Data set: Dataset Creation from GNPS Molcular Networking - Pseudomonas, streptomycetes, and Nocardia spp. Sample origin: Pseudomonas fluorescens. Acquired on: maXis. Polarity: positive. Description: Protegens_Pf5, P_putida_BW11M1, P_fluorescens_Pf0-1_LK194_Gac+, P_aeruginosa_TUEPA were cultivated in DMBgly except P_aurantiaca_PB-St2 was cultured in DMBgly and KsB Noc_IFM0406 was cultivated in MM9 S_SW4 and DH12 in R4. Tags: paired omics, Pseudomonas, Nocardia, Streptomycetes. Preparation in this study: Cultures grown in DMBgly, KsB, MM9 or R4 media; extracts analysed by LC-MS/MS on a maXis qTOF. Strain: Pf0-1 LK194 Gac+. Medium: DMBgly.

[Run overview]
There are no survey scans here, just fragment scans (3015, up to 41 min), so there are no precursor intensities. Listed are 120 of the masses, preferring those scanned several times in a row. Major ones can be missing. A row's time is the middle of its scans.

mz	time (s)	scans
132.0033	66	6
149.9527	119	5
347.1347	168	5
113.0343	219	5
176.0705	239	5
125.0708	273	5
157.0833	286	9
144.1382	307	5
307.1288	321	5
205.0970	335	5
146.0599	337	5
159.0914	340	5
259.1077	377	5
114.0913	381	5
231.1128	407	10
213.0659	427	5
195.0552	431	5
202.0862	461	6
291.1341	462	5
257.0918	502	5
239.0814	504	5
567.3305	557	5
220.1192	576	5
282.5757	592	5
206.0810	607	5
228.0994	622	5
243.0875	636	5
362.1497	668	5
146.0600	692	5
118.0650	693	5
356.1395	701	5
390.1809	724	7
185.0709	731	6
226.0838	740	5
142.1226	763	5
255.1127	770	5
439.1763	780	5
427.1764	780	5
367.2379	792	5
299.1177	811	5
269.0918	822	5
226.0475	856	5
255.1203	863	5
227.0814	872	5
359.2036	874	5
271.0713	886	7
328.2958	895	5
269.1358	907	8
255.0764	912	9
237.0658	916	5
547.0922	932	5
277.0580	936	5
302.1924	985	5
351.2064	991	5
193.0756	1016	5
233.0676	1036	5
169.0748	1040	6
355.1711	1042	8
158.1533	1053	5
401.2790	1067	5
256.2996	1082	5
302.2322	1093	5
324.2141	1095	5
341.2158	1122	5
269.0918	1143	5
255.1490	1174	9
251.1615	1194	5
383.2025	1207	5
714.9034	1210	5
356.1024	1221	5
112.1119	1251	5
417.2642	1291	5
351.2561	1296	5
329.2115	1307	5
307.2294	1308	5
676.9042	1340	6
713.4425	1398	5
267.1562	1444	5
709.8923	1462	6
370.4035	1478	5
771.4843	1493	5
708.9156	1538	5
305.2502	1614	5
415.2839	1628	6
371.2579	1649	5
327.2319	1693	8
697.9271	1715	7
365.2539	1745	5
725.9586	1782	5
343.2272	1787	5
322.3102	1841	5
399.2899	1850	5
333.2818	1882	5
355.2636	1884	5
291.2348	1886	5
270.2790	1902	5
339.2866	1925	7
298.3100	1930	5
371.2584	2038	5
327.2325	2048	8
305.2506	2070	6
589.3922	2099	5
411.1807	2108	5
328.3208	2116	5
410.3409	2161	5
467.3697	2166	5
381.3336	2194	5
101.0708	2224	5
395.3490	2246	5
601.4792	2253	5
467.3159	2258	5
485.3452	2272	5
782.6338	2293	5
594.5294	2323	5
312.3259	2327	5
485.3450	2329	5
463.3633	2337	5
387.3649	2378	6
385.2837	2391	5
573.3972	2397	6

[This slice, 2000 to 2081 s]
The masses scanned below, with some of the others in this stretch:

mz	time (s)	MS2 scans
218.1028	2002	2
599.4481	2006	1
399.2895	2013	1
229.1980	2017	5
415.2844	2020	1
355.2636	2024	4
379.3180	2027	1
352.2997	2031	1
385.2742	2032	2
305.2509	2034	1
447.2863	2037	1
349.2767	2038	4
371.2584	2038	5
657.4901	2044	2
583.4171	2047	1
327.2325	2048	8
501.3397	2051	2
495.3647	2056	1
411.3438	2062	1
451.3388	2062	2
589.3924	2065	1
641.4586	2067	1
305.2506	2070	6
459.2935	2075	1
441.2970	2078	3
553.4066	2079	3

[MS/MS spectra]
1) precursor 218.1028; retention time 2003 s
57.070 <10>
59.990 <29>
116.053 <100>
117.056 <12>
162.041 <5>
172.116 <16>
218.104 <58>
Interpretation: C10H20NS2+; most likely C10H19NS2 as [M+H]+. No structure assigned.
Annotated peaks:
57.070: C4H9+
59.990: CH2NS+
116.053: C5H10NS+
162.041: C6H12NS2+ (loss of C4H8)
172.116: C9H18NS+ (loss of CH2S)
218.104: C10H20NS2+ (precursor)

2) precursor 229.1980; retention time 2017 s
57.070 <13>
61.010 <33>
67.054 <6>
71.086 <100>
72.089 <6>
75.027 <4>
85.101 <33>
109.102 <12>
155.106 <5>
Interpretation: The ion is C14H29S+.
Annotated peaks:
57.070: C4H9+
61.010: C2H5S+
67.054: C5H7+
71.086: C5H11+
85.101: C6H13+
109.102: C8H13+
Ranked candidates for C14H28S [M+H]+:
1-ethenylsulfanyldodecane, C=CSCCCCCCCCCCCC 12%
other 88%

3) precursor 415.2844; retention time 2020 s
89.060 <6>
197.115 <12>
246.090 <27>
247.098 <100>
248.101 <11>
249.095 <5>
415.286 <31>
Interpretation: Best ion formula, uncertain: C21H44NaO4S+.
Annotated peaks:
197.115: C9H18NaO3+
247.098: C9H20NaO4S+
415.286: C21H44NaO4S+ (precursor)

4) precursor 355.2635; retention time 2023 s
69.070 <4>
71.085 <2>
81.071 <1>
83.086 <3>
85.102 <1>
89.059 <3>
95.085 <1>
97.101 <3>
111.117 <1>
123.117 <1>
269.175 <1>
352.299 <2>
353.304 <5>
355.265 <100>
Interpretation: Small ions: 123.117 C9H15+, 111.117 C8H15+, 97.101 C7H13+, 95.085 C7H11+, 89.059 C4H9O2+, 85.102 C6H13+, 83.086 C6H11+, 71.085 C5H11+, 69.070 C5H9+. Commonly read as 89.059 (polyethylene glycol unit), though other structures fit.

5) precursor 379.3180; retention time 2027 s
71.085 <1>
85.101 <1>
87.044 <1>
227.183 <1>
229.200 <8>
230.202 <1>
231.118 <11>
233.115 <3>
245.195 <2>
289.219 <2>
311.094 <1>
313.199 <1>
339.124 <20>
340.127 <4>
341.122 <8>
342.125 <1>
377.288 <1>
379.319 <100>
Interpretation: Small ions: 85.101 C6H13+, 71.085 C5H11+.

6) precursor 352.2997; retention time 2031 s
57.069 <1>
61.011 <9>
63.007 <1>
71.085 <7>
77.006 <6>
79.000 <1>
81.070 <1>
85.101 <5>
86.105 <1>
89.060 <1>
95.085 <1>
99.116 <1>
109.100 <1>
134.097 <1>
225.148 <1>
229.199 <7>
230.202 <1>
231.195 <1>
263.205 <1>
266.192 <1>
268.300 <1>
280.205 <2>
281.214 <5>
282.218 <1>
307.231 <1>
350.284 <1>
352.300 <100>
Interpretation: Small ions: 134.097 C9H12N+, 99.116 C7H15+, 95.085 C7H11+, 89.060 C4H9O2+, 85.101 C6H13+, 81.070 C6H9+, 71.085 C5H11+.

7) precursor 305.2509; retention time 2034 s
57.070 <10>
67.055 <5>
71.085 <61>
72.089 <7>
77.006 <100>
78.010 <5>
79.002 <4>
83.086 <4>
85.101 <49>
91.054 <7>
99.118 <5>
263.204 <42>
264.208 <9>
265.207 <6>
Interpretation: C17H37O2S+; most likely C17H36O2S as [M+H]+. No structure assigned.
Annotated peaks:
57.070: C4H9+
67.055: C5H7+
71.085: C5H11+
77.006: C2H5OS+
83.086: C6H11+
85.101: C6H13+
99.118: C7H15+
263.204: C14H31O2S+ (loss of C3H6)
Ranked candidates for C17H36O2S [M+H]+:
CCCCCCCCCCCCS(=O)CCOC(C)C (in silico) 16%
other 84%

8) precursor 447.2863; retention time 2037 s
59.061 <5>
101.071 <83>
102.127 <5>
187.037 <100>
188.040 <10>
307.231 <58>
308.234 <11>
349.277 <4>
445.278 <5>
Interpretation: Small ions: 102.127 C6H16N+, 101.071 C4H9N2O+.

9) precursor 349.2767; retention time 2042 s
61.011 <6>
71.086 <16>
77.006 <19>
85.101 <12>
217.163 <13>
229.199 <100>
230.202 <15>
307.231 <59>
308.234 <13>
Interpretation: Precursor loses C3H6 to 307.231. Small ions: 85.101 C6H13+, 71.086 C5H11+. Ranked ion formulas (unconfirmed): C19H41O3S+, score 0.24.

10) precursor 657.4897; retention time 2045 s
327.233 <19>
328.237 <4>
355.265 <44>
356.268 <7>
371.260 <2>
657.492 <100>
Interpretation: Unknown.

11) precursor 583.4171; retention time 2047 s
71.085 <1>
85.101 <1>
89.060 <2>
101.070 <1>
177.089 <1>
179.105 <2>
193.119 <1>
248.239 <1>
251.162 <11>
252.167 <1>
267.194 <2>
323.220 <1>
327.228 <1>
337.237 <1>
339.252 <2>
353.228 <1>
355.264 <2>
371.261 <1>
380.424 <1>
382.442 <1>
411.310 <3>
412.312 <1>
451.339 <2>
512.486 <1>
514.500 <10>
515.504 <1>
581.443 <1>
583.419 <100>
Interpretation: Best ion formula, uncertain: C31H60NaO8+.
Annotated peaks:
71.085: C5H11+
85.101: C6H13+
177.089: C9H14NaO2+
179.105: C9H16NaO2+
193.119: C10H18NaO2+
251.162: C13H24NaO3+
267.194: C14H28NaO3+
323.220: C17H32NaO4+
337.237: C18H34NaO4+
451.339: C25H48NaO5+
583.419: C31H60NaO8+ (precursor)

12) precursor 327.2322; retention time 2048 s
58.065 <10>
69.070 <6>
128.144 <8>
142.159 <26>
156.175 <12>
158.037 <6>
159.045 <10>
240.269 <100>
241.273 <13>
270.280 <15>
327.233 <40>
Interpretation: Best ion formula, uncertain: C17H36NaO2S+. Another ion of the same compound would help confirm this. Some main peaks are unassigned, so the spectrum may be mixed.

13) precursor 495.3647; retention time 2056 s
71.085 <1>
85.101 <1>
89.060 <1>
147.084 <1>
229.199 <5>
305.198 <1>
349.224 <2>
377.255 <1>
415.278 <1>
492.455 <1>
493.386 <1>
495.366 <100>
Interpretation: Small ions: 89.060 C4H9O2+, 85.101 C6H13+, 71.085 C5H11+. Commonly read as 89.060 (polyethylene glycol unit), though other structures fit.

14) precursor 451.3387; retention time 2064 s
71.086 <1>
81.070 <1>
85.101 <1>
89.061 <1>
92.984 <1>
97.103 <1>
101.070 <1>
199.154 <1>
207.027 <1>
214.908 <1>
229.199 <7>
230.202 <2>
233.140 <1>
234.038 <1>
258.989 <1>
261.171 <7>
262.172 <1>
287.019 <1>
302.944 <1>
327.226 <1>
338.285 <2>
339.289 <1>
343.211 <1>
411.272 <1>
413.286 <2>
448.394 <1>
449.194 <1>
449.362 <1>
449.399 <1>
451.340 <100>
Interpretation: Small ions: 89.061 C4H9O2+, 85.101 C6H13+, 81.070 C6H9+, 71.086 C5H11+.

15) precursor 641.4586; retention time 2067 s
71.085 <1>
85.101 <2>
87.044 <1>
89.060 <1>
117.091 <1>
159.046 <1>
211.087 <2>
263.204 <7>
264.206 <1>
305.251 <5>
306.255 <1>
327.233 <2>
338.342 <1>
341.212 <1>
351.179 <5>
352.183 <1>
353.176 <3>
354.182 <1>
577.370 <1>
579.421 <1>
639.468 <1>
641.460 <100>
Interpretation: Small ions: 117.091 C6H13O2+, 89.060 C4H9O2+, 87.044 C4H7O2+, 85.101 C6H13+, 71.085 C5H11+.

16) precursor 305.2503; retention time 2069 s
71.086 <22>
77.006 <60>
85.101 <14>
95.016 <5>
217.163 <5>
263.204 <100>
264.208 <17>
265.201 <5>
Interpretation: C17H37O2S+; most likely C17H36O2S as [M+H]+. No structure assigned.
Annotated peaks:
71.086: C5H11+
77.006: C2H5OS+
85.101: C6H13+
95.016: C2H7O2S+
217.163: C12H25OS+ (loss of C5H12O)
263.204: C14H31O2S+ (loss of C3H6)
Ranked candidates for C17H36O2S [M+H]+:
CCCCCCCCCCCCS(=O)CCOC(C)C (in silico) 16%
other 84%

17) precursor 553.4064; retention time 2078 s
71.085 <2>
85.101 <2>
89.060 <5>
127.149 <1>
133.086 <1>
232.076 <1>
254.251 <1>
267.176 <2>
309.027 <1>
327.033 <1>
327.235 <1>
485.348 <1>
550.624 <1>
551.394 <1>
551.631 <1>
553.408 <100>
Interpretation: Small ions: 127.149 C9H19+, 89.060 C4H9O2+, 85.101 C6H13+, 71.085 C5H11+. Commonly read as 89.060 (polyethylene glycol unit), though other structures fit. Ranked ion formulas (unconfirmed): C32H57O7+, score 0.11.

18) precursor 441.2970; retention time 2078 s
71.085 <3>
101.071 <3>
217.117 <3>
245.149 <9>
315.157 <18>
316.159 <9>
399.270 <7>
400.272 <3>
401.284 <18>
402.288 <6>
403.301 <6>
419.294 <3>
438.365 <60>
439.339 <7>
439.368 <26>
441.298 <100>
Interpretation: The ion is C26H42NaO4+.

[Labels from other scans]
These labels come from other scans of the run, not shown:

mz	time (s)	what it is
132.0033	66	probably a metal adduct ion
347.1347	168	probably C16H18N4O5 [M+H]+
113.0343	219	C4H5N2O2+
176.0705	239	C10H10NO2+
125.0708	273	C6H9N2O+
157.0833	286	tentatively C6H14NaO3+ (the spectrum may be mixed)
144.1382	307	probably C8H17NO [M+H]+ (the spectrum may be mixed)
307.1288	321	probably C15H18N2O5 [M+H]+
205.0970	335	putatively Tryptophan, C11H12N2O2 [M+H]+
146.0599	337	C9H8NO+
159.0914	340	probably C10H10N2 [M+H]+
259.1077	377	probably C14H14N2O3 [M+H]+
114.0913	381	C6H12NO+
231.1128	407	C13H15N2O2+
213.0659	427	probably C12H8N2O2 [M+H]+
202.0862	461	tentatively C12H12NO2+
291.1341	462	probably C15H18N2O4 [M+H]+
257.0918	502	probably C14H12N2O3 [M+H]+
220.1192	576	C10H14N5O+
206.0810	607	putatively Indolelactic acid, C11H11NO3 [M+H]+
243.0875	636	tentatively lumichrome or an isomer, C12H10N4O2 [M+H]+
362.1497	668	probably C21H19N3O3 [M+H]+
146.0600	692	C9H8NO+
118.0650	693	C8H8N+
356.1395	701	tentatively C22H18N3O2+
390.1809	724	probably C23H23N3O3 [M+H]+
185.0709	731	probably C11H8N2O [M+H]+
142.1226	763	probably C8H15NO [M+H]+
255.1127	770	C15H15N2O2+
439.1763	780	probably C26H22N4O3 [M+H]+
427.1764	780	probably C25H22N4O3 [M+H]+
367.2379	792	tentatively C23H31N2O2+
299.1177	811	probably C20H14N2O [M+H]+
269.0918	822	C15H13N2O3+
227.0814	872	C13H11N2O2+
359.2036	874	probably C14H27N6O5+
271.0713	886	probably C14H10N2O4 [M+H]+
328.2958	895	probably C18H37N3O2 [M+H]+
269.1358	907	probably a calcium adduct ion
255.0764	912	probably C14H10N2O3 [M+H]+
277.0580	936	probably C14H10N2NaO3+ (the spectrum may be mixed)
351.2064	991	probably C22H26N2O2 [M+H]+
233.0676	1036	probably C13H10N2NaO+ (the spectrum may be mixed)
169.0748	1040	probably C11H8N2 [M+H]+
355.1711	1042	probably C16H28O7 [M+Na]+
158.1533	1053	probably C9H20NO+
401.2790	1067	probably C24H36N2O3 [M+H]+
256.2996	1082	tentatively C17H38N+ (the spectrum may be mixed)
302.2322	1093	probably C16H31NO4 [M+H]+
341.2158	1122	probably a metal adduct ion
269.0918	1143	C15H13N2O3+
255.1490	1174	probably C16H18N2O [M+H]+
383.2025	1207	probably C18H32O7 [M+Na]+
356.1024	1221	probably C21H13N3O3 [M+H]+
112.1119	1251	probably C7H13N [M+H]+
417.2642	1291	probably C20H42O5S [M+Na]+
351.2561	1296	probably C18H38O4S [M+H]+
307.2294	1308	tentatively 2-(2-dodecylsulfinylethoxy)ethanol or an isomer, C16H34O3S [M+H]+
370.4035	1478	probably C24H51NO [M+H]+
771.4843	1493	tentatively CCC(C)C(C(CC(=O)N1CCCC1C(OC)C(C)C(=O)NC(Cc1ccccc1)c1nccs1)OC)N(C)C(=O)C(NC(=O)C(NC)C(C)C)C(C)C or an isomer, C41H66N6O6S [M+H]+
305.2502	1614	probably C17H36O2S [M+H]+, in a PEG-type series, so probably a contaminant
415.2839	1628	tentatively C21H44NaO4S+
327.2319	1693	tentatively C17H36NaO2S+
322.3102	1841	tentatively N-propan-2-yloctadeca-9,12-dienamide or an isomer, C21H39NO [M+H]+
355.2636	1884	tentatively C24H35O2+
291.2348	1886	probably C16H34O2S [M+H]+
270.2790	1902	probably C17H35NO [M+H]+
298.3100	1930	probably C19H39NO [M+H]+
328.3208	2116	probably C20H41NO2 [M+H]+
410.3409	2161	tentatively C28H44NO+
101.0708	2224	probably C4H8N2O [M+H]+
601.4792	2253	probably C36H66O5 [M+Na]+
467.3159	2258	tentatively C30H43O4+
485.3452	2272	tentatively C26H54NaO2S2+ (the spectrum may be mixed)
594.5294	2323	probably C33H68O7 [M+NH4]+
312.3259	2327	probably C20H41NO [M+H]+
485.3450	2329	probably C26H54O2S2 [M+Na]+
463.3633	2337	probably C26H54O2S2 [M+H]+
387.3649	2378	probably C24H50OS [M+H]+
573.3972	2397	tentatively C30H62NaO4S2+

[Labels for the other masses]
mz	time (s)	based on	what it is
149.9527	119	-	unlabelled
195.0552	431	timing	probably [M+H-H2O]+ of the molecule that gives 213.0659 (C12H8N2O2)
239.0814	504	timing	probably [M+H-H2O]+ of the molecule that gives 257.0918 (C14H12N2O3)
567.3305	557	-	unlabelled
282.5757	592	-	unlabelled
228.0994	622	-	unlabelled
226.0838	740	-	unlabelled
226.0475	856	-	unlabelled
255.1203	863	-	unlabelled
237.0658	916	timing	probably [M+H-H2O]+ of the molecule that gives 255.0764 (C14H10N2O3)
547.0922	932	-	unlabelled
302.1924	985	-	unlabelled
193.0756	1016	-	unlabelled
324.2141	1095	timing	probably [M+Na]+ of the molecule that gives 302.2322 (C16H31NO4)
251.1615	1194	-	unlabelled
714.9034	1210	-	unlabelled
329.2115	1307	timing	probably [M+Na]+ of the molecule that gives 307.2294 (tentatively 2-(2-dodecylsulfinylethoxy)ethanol or an isomer)
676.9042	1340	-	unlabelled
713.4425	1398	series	probably a PEG-type polymer or detergent, one of a series with steps of C2H4O
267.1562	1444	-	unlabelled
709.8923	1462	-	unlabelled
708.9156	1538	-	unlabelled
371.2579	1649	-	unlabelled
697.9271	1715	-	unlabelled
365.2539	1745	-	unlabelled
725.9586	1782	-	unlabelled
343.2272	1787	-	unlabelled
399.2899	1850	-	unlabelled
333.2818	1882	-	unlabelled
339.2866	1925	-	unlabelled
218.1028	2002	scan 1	probably C10H19NS2 [M+H]+
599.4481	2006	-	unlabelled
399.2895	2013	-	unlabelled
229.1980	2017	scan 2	C14H29S+
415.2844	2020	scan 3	tentatively C21H44NaO4S+
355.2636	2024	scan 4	unlabelled
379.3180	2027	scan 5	unlabelled
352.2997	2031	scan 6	unlabelled
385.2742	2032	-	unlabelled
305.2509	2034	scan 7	probably C17H36O2S [M+H]+
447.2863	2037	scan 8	unlabelled
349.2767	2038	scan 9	unlabelled
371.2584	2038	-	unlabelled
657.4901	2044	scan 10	unlabelled
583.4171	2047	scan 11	tentatively C31H60NaO8+
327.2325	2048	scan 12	tentatively C17H36NaO2S+ (the spectrum may be mixed)
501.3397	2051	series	probably a PEG-type polymer or detergent, one of a series with steps of C2H4O
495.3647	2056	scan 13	unlabelled
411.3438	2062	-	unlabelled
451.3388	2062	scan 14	unlabelled
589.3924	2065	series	probably a PEG-type polymer or detergent, one of a series with steps of C2H4O
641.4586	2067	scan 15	unlabelled
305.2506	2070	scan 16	probably C17H36O2S [M+H]+
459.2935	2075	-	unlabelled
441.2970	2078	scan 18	probably C26H42NaO4+
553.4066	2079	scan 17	unlabelled
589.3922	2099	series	probably a PEG-type polymer or detergent, one of a series with steps of C2H4O
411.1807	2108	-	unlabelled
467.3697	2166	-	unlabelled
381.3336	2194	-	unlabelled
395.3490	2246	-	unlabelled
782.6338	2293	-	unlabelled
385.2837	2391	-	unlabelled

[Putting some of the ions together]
- At 427 s, 2 masses probably come from one molecule, C12H8N2O2: 213.0659 [M+H]+ and 195.0552 [M+H-H2O]+.
- At 502 s, 2 masses probably come from one molecule, C14H12N2O3: 257.0918 [M+H]+ and 239.0814 [M+H-H2O]+.
- At 912 s, 2 masses probably come from one molecule, C14H10N2O3: 255.0764 [M+H]+ and 237.0658 [M+H-H2O]+.
- At 1093 s, 2 masses probably come from one molecule, C16H31NO4: 302.2322 [M+H]+ and 324.2141 [M+Na]+.
- At 1308 s, 2 masses probably come from one molecule, tentatively 2-(2-dodecylsulfinylethoxy)ethanol or an isomer (C16H34O3S): 307.2294 [M+H]+ and 329.2115 [M+Na]+.